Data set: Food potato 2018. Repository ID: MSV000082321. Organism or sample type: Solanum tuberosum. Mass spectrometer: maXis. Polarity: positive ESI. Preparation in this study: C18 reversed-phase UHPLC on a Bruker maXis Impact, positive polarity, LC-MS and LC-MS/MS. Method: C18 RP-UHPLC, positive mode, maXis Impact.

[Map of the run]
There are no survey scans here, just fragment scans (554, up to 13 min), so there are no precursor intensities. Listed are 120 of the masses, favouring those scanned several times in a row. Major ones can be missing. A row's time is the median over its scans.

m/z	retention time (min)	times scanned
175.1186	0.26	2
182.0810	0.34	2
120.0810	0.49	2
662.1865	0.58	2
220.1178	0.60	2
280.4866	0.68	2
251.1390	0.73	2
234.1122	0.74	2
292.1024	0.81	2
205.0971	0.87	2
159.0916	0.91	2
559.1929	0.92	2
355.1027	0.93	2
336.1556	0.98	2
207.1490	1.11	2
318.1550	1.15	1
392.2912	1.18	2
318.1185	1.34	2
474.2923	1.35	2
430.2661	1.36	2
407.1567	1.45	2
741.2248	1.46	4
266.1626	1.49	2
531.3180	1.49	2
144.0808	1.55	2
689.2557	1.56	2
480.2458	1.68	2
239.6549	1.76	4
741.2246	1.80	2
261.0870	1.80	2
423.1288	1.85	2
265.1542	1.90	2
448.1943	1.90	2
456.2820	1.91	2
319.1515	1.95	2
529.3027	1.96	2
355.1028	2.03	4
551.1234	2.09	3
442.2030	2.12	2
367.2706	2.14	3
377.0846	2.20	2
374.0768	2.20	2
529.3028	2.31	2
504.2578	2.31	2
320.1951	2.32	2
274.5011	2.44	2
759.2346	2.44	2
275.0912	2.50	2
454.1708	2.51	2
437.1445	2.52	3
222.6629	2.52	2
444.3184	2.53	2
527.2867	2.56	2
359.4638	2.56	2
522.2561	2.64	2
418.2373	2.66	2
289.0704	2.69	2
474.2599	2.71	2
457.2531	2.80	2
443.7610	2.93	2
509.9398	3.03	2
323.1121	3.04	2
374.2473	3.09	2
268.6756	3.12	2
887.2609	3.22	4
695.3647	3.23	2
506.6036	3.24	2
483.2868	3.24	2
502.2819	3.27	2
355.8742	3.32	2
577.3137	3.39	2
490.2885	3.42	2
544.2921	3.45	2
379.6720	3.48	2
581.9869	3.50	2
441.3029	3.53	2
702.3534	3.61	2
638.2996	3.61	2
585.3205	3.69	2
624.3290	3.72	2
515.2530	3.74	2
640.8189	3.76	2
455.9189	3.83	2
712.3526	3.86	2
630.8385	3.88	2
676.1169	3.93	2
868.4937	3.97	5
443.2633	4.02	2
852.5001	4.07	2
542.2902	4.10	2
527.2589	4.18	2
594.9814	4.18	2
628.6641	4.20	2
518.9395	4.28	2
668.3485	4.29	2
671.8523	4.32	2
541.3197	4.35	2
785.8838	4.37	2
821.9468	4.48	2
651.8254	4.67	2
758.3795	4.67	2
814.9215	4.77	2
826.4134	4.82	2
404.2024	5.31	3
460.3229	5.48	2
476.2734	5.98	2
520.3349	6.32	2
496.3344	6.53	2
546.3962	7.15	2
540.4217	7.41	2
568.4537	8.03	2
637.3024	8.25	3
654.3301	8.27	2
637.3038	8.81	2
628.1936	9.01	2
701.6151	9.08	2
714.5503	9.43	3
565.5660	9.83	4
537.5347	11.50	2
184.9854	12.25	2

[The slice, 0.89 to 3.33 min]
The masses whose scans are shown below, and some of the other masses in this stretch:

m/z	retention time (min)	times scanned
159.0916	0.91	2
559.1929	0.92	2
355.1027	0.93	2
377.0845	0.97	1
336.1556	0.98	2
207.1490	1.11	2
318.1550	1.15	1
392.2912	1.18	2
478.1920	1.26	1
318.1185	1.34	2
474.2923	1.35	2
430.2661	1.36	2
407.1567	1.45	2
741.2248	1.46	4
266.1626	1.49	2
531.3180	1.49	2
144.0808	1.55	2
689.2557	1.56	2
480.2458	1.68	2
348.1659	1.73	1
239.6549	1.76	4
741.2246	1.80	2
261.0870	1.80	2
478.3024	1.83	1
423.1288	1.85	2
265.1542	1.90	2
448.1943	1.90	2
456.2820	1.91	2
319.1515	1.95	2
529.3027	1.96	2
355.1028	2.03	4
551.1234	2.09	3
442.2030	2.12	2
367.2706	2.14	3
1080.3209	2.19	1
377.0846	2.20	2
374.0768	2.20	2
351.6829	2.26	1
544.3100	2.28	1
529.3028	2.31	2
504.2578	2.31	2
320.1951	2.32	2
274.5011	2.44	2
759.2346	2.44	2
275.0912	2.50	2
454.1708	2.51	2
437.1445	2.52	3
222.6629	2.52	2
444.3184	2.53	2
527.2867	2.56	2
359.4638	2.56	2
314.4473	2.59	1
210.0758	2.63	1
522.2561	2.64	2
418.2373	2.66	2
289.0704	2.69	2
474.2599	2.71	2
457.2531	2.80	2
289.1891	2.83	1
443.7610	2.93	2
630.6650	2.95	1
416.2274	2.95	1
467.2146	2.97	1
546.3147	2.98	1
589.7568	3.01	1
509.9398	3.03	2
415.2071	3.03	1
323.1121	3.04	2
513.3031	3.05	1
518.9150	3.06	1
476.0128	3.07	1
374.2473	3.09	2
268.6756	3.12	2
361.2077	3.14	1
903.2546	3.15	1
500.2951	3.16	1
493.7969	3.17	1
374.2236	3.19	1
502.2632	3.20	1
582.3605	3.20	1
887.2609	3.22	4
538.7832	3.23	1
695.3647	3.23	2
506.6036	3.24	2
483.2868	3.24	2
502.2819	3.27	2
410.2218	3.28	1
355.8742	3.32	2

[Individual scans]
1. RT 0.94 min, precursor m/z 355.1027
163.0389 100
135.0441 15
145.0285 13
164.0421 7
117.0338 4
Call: Neutral formula C16H18O9 ([M+H]+); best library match Chlorogenic Acid, SMILES O=C(C=Cc1ccc(O)c(O)c1)OC1CC(O)(C(=O)O)CC(O)C1O. The isomer Cryptochlorogenic acid (O=C(C=Cc1ccc(O)c(O)c1)OC1C(O)CC(O)(C(=O)O)CC1O) fits about as well.
Fragment ions:
  117.0338 C8H5O+
  135.0441 C8H7O2+
  145.0285 C9H5O2+
  163.0389 C9H7O3+ loss of C7H12O6

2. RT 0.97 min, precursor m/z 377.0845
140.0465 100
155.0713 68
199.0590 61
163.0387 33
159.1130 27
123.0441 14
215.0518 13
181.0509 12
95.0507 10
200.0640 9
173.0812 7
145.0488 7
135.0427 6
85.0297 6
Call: Elutes with scan 1, and the two masses fit one molecule, C16H18O9, as [M+H]+ there and [M+Na]+ here. So this ion is probably C16H18NaO9+.
Fragment ions:
  123.0441 C7H7O2+
  140.0465 C7H8O3+•
  145.0488 C6H9O4+
  163.0387 C9H7O3+
  173.0812 C8H13O4+
  199.0590 C9H11O5+ loss of C7H7NaO4
  215.0518 C7H12NaO6+ loss of C9H6O3

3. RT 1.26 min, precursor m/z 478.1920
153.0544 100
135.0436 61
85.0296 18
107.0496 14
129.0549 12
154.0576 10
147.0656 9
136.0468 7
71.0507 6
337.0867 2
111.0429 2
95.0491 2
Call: Level 3: related to the [M+NH4]+ ion of 4-Acetyl-2-methoxyphenyl 6-O-(6-deoxy-alpha-L-mannopyranosyl)-beta-D-glucopyranoside, COc1cc(C(C)=O)ccc1OC1OC(COC2OC(C)C(O)C(O)C2O)C(O)C(O)C1O, with -CH2 (-14.0157 Da). Likely C20H28O12, observed as [M+NH4]+. Treat the relationship as a lead only.
Fragment ions:
  129.0549 C6H9O3+
  147.0656 C6H11O4+
  153.0544 C8H9O3+

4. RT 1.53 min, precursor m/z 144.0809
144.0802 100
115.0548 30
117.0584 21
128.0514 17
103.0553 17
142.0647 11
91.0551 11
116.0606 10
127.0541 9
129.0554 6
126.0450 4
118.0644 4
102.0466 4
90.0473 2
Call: Ion formula C10H10N+; adduct and structure open.

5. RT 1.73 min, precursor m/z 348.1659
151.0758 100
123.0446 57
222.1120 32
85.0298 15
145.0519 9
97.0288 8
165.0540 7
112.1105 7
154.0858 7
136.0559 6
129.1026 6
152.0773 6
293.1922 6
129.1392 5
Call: Ion formula C15H26NO8+; adduct and structure open. (p = 1.00).
Fragment ions:
  97.0288 C5H5O2+
  123.0446 C7H7O2+
  151.0758 C9H11O2+ loss of C6H15NO6
  154.0858 C8H12NO2+ loss of C7H14O6
  165.0540 C9H9O3+
  222.1120 C12H16NO3+

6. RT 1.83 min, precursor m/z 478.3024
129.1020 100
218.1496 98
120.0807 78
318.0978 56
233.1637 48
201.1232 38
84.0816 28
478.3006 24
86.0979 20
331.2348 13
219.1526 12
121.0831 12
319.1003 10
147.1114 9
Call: Likely formula C24H39N5O5 ([M+H]+, ion C24H40N5O5+). (p = 0.99).
Fragment ions:
  84.0816 C5H10N+
  201.1232 C9H17N2O3+
  218.1496 C9H20N3O3+
  331.2348 C15H31N4O4+ loss of C9H9NO
  478.3006 C24H40N5O5+ precursor
Structure candidates for C24H39N5O5 [M+H]+, most likely first:
  0.13 CCC(C)C(NC(=O)C(N)Cc1ccccc1)C(=O)NC(CCCCN)C(=O)NC(C)C(=O)O (in silico)
  0.07 CC(C)CC(NC(=O)C(N)Cc1ccccc1)C(=O)NC(CCCCN)C(=O)NC(C)C(=O)O (in silico)
  0.80 not listed

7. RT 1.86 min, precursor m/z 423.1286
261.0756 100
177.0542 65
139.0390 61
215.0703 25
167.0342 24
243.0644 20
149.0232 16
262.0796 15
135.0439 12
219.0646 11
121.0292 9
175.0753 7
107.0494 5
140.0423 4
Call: Likely formula C20H22O10 ([M+H]+, ion C20H23O10+). (p = 0.97).
Fragment ions:
  107.0494 C7H7O+
  121.0292 C7H5O2+
  135.0439 C8H7O2+
  139.0390 C7H7O3+
  149.0232 C8H5O3+
  167.0342 C8H7O4+
  175.0753 C11H11O2+
  177.0542 C10H9O3+
  215.0703 C13H11O3+
  219.0646 C12H11O4+
  243.0644 C14H11O4+ loss of C6H12O6
  261.0756 C14H13O5+ loss of C6H10O5
Structure candidates for C20H22O10 [M+H]+, most likely first:
  0.08 O=C(Cc1ccc(O)cc1)c1c(O)cc(OC2OC(CO)C(O)C(O)C2O)cc1O (in silico)
  0.05 O=C(Cc1ccc(O)cc1)c1c(O)cc(O)cc1OC1OC(CO)C(O)C(O)C1O (in silico)
  0.87 not listed

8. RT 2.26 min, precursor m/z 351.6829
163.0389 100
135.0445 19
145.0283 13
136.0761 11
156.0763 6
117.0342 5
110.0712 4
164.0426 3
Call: Small ions: 136.0761 C8H10NO+. No formula scored well. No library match.

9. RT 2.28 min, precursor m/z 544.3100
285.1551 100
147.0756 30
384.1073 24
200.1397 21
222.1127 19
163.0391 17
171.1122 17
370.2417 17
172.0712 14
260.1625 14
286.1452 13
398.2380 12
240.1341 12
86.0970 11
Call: Likely formula C23H41N7O8 ([M+H]+, ion C23H42N7O8+). (p = 0.97). Likely class: Polypeptides.
Fragment ions:
  86.0970 C5H12N+
  147.0756 C5H11N2O3+
  163.0391 C9H7O3+
  171.1122 C8H15N2O2+
  172.0712 C6H10N3O3+
  200.1397 C9H18N3O2+
  222.1127 C12H16NO3+
  240.1341 C11H18N3O3+
  260.1625 C12H18N7+
  286.1452 C17H20NO3+
  398.2380 C18H32N5O5+ loss of C5H10N2O3

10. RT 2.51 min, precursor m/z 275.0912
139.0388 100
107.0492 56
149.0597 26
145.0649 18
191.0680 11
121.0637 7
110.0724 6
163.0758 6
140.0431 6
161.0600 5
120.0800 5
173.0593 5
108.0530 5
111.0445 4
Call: [M+H]+ of Afzelechin (C15H14O5); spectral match. Oc1ccc(C2Oc3cc(O)cc(O)c3CC2O)cc1 No standard was run, so an isomer is possible.
Fragment ions:
  107.0492 C7H7O+ hydroxybenzyl
  111.0445 C6H7O2+ loss of C9H8O3
  139.0388 C7H7O3+ loss of C8H8O2
  145.0649 C10H9O+ loss of C5H6O4
  149.0597 C9H9O2+ loss of C6H6O3
  161.0600 C10H9O2+ loss of C5H6O3
  163.0758 C10H11O2+ loss of C5H4O3
  173.0593 C11H9O2+ loss of C4H6O3

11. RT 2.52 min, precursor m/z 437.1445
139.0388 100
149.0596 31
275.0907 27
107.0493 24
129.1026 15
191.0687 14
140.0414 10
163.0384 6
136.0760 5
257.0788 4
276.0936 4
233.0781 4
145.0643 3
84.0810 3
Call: C21H24O10, [M+H]+, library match (level 2). SMILES OC1C(O)C(CO)OC(Oc2cc(O)c3c(c2)OC(c2ccc(O)cc2)C(O)C3)C1O Stereochemistry is not determined.
Fragment ions:
  107.0493 C7H7O+
  139.0388 C7H7O3+
  145.0643 C10H9O+
  149.0596 C9H9O2+
  163.0384 C9H7O3+
  275.0907 C15H15O5+ loss of C6H10O5

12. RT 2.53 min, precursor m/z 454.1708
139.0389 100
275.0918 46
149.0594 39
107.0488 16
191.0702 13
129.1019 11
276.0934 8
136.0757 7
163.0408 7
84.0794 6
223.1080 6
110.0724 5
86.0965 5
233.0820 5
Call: Comes out with scan 11, and the two masses fit one molecule, C21H24O10, as [M+H]+ there and [M+NH4]+ here. So this ion is probably C21H28NO10+.
Fragment ions:
  107.0488 C7H7O+
  139.0389 C7H7O3+
  149.0594 C9H9O2+
  191.0702 C11H11O3+
  233.0820 C13H13O4+
  275.0918 C15H15O5+ loss of C6H13NO5

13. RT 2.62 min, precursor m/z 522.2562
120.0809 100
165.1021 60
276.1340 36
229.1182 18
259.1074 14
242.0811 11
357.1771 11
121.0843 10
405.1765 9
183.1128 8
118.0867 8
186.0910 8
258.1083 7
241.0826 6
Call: Likely formula C24H35N5O8 ([M+H]+, ion C24H36N5O8+). (p = 1.00).
Fragment ions:
  118.0867 C5H12NO2+
  165.1021 C9H13N2O+
  183.1128 C9H15N2O2+
  186.0910 C12H12NO+
  229.1182 C10H17N2O4+
  241.0826 C10H13N2O5+
  242.0811 C14H12NO3+
  258.1083 C10H16N3O5+
  259.1074 C14H15N2O3+
  276.1340 C14H18N3O3+
  357.1771 C15H25N4O6+ loss of C9H11NO2
  405.1765 C19H25N4O6+ loss of C5H11NO2
Structure candidates for C24H35N5O8 [M+H]+, most likely first:
  0.21 CC(C)C(NC(=O)C(CCC(=O)O)NC(=O)C(CCC(N)=O)NC(=O)C(N)Cc1ccccc1)C(=O)O (in silico)
  0.79 not listed

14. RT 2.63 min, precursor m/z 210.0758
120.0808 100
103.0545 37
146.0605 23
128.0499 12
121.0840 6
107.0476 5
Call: Ion formula C10H12NO4+; adduct and structure open. (p = 0.99).
Fragment ions:
  103.0545 C8H7+ loss of C2H5NO4
  128.0499 C9H6N+
  146.0605 C9H8NO+ loss of CH2O2 + H2O

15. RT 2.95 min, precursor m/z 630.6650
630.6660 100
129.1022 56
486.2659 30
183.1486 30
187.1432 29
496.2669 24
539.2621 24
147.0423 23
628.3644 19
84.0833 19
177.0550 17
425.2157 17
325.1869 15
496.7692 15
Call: No formula scored well. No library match.

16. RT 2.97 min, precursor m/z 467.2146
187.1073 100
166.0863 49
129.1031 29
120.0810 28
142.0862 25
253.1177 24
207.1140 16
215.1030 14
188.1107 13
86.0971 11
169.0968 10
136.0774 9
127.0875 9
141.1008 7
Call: Likely formula C21H30N4O8 ([M+H]+, ion C21H31N4O8+). (p = 0.98). Likely class: Polypeptides.
Fragment ions:
  86.0971 C5H12N+
  127.0875 C6H11N2O+
  142.0862 C7H12NO2+
  166.0863 C9H12NO2+
  169.0968 C8H13N2O2+
  187.1073 C8H15N2O3+
  215.1030 C9H15N2O4+
  253.1177 C12H17N2O4+
Structure candidates for C21H30N4O8 [M+H]+, most likely first:
  0.17 CC(C)C(NC(=O)C(N)CC(=O)O)C(=O)NC(CO)C(=O)NC(Cc1ccccc1)C(=O)O (in silico)
  0.03 O=CNC(CCCCNCC(=O)O)C(=O)NC(CO)C(=O)NC(Cc1ccccc1)C(=O)O (in silico)
  0.80 not listed

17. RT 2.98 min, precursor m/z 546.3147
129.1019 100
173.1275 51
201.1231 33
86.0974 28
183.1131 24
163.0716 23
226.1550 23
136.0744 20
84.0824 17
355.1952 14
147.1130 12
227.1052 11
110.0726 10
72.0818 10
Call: Small ions: 147.1130 C6H15N2O2+. No formula scored well. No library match.

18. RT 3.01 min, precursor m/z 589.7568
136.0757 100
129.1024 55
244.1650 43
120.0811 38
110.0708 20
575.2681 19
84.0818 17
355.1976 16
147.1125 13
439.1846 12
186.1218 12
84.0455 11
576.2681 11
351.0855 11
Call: Small ions: 147.1125 C6H15N2O2+, 110.0708 C5H8N3+. Possible markers: 110.0708 (histidine immonium). No formula scored well. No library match.

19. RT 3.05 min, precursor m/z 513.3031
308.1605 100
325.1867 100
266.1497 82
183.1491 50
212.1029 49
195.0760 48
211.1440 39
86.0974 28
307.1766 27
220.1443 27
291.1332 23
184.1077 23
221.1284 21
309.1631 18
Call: Likely formula C23H40N6O7 ([M+H]+, ion C23H41N6O7+). (p = 0.98). Likely class: Polypeptides.
Fragment ions:
  86.0974 C5H12N+
  183.1491 C10H19N2O+
  184.1077 C8H14N3O2+
  195.0760 C9H11N2O3+
  211.1440 C11H19N2O2+
  212.1029 C9H14N3O3+
  220.1443 C12H18N3O+
  221.1284 C12H17N2O2+
  266.1497 C13H20N3O3+
  291.1332 C15H19N2O4+
  308.1605 C15H22N3O4+
  325.1867 C15H25N4O4+ loss of C8H16N2O3

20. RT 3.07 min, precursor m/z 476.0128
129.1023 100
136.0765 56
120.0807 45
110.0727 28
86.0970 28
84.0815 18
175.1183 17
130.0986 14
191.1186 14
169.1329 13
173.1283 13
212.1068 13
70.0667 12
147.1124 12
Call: Small ions: 147.1124 C6H15N2O2+, 136.0765 C8H10NO+, 86.0970 C5H12N+, 84.0815 C5H10N+. Possible markers: 136.0765 (tyrosine immonium), 86.0970 (leucine or isoleucine immonium), 84.0815 (lysine or pipecolate immonium). Ranked ion formulas (unconfirmed): C11H17ClN5O10P2+ 0.10. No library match.

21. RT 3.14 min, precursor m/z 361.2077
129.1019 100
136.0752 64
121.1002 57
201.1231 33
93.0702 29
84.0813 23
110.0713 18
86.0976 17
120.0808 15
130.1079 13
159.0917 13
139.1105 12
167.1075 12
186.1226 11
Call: Best ion formula, uncertain: C15H29N4O6+. The call may need more than this one scan. (p = 0.54).
Fragment ions:
  84.0813 C5H10N+
  93.0702 C7H9+
  110.0713 C5H8N3+
  121.1002 C9H13+
  136.0752 C8H10NO+
  159.0917 C10H11N2+
  167.1075 C10H15O2+ loss of C5H14N4O4
  201.1231 C9H17N2O3+ loss of C6H12N2O3

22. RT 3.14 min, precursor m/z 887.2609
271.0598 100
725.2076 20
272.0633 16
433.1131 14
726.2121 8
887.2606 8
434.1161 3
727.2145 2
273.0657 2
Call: Likely formula C42H47O21 ([M]+, ion C42H47O21+). (p = 0.92).
Fragment ions:
  271.0598 C15H11O5+
  433.1131 C21H21O10+
  725.2076 C36H37O16+ loss of C6H10O5
  887.2606 C42H47O21+ precursor
Structure candidates for C42H47O21 [M]+, most likely first:
  0.46 Pelargonidin 3-(4'''-p-coumarylrutinoside)-5-glucoside, CC1OC(OCC2OC(Oc3cc4c(OC5OC(CO)C(O)C(O)C5O)cc(O)cc4[o+]c3-c3ccc(O)cc3)C(O)C(O)C2O)C(O)C(O)C1OC(=O)C=Cc1ccc(O)cc1
  0.54 not listed

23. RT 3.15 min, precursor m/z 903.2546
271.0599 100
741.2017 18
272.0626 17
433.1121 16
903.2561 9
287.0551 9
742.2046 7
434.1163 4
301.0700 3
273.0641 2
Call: Likely formula C42H47O22 ([M]+, ion C42H47O22+). (p = 0.92).
Fragment ions:
  271.0599 C15H11O5+
  287.0551 C15H11O6+
  433.1121 C21H21O10+
  741.2017 C36H37O17+ loss of C6H10O5
  903.2561 C42H47O22+ precursor
Structure candidates, most likely first:
  0.05 O=C(C=Cc1ccc(O)cc1)OCC1OC(Oc2cc3c(OC4OC(CO)C(O)C(O)C4O)cc(=O)cc-3oc2-c2ccc(O)cc2)C(OC2OC(CO)C(O)C(O)C2O)C(O)C1O as [M+H]+
  0.05 O=C(C=Cc1ccc(O)cc1)OCC1OC(OC2C(Oc3cc4c(OC5OC(CO)C(O)C(O)C5O)cc(O)cc4[o+]c3-c3ccc(O)cc3)OC(CO)C(O)C2O)C(O)C(O)C1O as [M]+
  0.90 not listed

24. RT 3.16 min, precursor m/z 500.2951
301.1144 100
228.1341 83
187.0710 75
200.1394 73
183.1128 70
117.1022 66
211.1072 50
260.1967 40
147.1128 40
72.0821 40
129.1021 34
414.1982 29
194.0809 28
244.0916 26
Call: Small ions: 147.1128 C6H15N2O2+, 117.1022 C5H13N2O+. No formula scored well. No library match.

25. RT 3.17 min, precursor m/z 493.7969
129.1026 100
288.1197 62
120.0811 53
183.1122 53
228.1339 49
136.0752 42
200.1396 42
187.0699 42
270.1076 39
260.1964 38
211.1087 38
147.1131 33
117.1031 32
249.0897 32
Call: Small ions: 117.1031 C5H13N2O+. No formula scored well. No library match.

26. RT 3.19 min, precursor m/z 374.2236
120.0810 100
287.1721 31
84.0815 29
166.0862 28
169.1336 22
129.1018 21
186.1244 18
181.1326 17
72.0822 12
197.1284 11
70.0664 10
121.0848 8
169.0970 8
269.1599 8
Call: Small ions: 169.1336 C9H17N2O+, 84.0815 C5H10N+. Possible markers: 84.0815 (lysine or pipecolate immonium). No formula scored well. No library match.

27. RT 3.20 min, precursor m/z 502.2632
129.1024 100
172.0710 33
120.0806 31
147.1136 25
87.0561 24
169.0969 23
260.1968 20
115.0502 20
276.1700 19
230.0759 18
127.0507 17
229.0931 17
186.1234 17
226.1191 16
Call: Small ions: 172.0710 C6H10N3O3+, 115.0502 C4H7N2O2+, 87.0561 C3H7N2O+. No formula scored well. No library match.

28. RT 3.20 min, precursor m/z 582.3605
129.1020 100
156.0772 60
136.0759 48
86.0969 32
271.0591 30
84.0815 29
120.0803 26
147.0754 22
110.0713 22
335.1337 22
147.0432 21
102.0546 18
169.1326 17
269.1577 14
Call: Small ions: 136.0759 C8H10NO+, 102.0546 C4H8NO2+, 86.0969 C5H12N+, 84.0815 C5H10N+. Possible markers: 136.0759 (tyrosine immonium), 86.0969 (leucine or isoleucine immonium), 84.0815 (lysine or pipecolate immonium). No formula scored well. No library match.

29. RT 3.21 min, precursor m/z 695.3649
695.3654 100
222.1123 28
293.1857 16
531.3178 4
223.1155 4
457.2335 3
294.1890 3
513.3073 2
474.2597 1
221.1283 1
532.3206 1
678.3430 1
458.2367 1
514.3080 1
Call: Likely formula C37H50N4O9 ([M+H]+, ion C37H51N4O9+). (p = 0.99).
Fragment ions:
  221.1283 C12H17N2O2+
  222.1123 C12H16NO3+
  293.1857 C16H25N2O3+
  457.2335 C25H33N2O6+
  474.2597 C25H36N3O6+
  531.3178 C28H43N4O6+ loss of C9H8O3
  695.3654 C37H51N4O9+ precursor
Structure candidates for C37H50N4O9 [M+H]+, most likely first:
  0.19 NCCCN(CCCCN(CCCNC(=O)CCc1ccc(O)c(O)c1)C(=O)CCc1ccc(O)c(O)c1)C(=O)CCc1ccc(O)c(O)c1
  0.19 O=C(CCc1ccc(O)c(O)c1)NCCCNCCCCN(CCCNC(=O)CCc1ccc(O)c(O)c1)C(=O)CCc1ccc(O)c(O)c1 (in silico)
  0.62 not listed

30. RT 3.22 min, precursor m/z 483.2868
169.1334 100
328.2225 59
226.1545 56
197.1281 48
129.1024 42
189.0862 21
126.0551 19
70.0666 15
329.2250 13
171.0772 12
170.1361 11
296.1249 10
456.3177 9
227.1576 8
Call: Small ions: 126.0551 C6H8NO2+. No formula scored well. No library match.

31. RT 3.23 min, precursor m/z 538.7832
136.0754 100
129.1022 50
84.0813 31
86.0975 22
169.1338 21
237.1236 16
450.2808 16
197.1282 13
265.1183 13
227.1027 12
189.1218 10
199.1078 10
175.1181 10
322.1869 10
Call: Small ions: 169.1338 C9H17N2O+, 84.0813 C5H10N+. Possible markers: 84.0813 (lysine or pipecolate immonium). No formula scored well. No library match.

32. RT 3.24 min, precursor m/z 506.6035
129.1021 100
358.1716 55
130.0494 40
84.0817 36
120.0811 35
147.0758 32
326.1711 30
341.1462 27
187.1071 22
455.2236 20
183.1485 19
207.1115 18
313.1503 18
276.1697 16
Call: Small ions: 147.0758 C5H11N2O3+, 130.0494 C5H8NO3+. No formula scored well. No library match.

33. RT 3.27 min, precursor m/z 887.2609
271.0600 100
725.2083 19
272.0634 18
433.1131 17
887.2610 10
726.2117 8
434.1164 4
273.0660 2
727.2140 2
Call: Likely formula C42H47O21 ([M]+, ion C42H47O21+). (p = 0.92).
Fragment ions:
  271.0600 C15H11O5+
  433.1131 C21H21O10+
  725.2083 C36H37O16+ loss of C6H10O5
  887.2610 C42H47O21+ precursor
Structure candidates for C42H47O21 [M]+, most likely first:
  0.46 Pelargonidin 3-(4'''-p-coumarylrutinoside)-5-glucoside, CC1OC(OCC2OC(Oc3cc4c(OC5OC(CO)C(O)C(O)C5O)cc(O)cc4[o+]c3-c3ccc(O)cc3)C(O)C(O)C2O)C(O)C(O)C1OC(=O)C=Cc1ccc(O)cc1
  0.54 not listed

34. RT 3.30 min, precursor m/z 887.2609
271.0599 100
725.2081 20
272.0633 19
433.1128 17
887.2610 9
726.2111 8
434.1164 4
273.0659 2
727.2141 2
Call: Likely formula C42H47O21 ([M]+, ion C42H47O21+). (p = 0.92).
Fragment ions:
  271.0599 C15H11O5+
  433.1128 C21H21O10+
  725.2081 C36H37O16+ loss of C6H10O5
  887.2610 C42H47O21+ precursor
Structure candidates for C42H47O21 [M]+, most likely first:
  0.46 Pelargonidin 3-(4'''-p-coumarylrutinoside)-5-glucoside, CC1OC(OCC2OC(Oc3cc4c(OC5OC(CO)C(O)C(O)C5O)cc(O)cc4[o+]c3-c3ccc(O)cc3)C(O)C(O)C2O)C(O)C(O)C1OC(=O)C=Cc1ccc(O)cc1
  0.54 not listed

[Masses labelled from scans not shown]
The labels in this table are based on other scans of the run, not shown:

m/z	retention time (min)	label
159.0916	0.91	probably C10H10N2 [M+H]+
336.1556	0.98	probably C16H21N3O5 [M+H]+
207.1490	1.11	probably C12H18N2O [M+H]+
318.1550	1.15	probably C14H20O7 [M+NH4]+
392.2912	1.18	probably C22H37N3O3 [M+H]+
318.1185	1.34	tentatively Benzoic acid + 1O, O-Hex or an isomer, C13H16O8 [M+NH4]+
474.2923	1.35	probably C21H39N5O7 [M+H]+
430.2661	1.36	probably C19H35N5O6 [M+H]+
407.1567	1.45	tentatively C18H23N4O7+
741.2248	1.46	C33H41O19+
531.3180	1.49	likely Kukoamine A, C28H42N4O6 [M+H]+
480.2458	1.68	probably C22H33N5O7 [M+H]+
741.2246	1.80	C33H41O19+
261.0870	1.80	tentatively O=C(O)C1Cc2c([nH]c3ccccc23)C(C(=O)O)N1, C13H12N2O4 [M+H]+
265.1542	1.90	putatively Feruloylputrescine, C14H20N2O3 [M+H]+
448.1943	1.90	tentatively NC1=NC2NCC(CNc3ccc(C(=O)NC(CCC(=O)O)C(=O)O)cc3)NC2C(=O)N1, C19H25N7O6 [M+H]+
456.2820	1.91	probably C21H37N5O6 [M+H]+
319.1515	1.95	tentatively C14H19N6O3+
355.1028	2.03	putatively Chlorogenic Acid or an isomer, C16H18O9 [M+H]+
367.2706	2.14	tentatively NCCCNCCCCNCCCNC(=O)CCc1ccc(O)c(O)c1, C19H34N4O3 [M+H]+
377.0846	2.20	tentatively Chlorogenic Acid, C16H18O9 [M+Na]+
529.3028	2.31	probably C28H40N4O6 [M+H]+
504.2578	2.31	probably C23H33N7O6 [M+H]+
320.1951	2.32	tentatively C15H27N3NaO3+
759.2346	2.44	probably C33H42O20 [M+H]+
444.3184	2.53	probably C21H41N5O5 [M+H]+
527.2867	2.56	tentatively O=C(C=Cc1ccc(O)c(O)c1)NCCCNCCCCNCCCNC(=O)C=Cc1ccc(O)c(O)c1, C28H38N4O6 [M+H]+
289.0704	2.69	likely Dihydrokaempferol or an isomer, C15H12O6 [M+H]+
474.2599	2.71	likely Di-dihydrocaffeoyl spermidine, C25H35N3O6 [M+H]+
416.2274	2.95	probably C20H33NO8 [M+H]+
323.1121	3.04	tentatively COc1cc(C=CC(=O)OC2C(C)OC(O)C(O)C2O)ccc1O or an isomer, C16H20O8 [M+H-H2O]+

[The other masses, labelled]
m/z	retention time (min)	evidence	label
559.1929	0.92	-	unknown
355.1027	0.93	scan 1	putatively Chlorogenic Acid or an isomer, C16H18O9 [M+H]+
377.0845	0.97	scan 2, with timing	probably [M+Na]+ of the molecule that gives 355.1027 (putatively Chlorogenic Acid or an isomer)
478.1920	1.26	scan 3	probably C20H28O12 [M+NH4]+
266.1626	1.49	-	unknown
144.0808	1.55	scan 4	probably C10H10N+
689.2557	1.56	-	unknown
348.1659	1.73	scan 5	C15H26NO8+
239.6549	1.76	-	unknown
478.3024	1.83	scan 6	probably C24H39N5O5 [M+H]+
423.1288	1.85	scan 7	probably C20H22O10 [M+H]+
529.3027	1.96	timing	probably [2M+H]+ of the molecule that gives 265.1542 (putatively Feruloylputrescine)
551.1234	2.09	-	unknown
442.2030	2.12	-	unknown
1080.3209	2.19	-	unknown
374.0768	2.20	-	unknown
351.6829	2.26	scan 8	unknown
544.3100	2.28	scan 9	probably C23H41N7O8 [M+H]+
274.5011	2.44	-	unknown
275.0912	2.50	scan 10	putatively Afzelechin, C15H14O5 [M+H]+
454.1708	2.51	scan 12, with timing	probably [M+NH4]+ of the molecule that gives 437.1445 (C21H24O10)
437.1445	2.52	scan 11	putatively OCC1OC(Oc2cc(O)c3c(c2)OC(c2ccc(O)cc2)C(O)C3)C(O)C(O)C1O or an isomer, C21H24O10 [M+H]+
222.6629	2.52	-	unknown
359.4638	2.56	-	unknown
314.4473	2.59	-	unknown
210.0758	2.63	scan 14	C10H12NO4+
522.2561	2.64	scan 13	probably C24H35N5O8 [M+H]+
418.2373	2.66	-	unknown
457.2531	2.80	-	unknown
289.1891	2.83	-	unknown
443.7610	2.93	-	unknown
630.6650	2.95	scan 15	unknown
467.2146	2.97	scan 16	probably C21H30N4O8 [M+H]+
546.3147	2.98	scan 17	unknown
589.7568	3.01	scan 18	unknown
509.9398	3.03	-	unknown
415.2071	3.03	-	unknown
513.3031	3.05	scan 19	probably C23H40N6O7 [M+H]+
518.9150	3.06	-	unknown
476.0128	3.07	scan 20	unknown
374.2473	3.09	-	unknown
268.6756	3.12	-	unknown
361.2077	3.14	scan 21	tentatively C15H29N4O6+
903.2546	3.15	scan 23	probably C42H47O22 [M]+
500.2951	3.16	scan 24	unknown
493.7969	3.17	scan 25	unknown
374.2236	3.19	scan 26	unknown
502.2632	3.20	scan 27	unknown
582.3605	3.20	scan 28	unknown
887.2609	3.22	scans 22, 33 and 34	probably C42H47O21 [M]+
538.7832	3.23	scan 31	unknown
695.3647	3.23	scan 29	probably C37H50N4O9 [M+H]+
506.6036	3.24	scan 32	unknown
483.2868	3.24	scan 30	unknown
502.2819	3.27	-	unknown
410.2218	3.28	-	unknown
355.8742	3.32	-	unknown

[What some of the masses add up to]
- At 0.93 min, 2 masses probably come from one molecule, putatively Chlorogenic Acid or an isomer (C16H18O9): 355.1027 [M+H]+ and 377.0845 [M+Na]+.
- At 1.90 min, 2 masses probably come from one molecule, putatively Feruloylputrescine (C14H20N2O3): 265.1542 [M+H]+ and 529.3027 [2M+H]+.
- At 2.52 min, 2 masses probably come from one molecule, putatively OCC1OC(Oc2cc(O)c3c(c2)OC(c2ccc(O)cc2)C(O)C3)C(O)C(O)C1O or an isomer (C21H24O10): 437.1445 [M+H]+ and 454.1708 [M+NH4]+.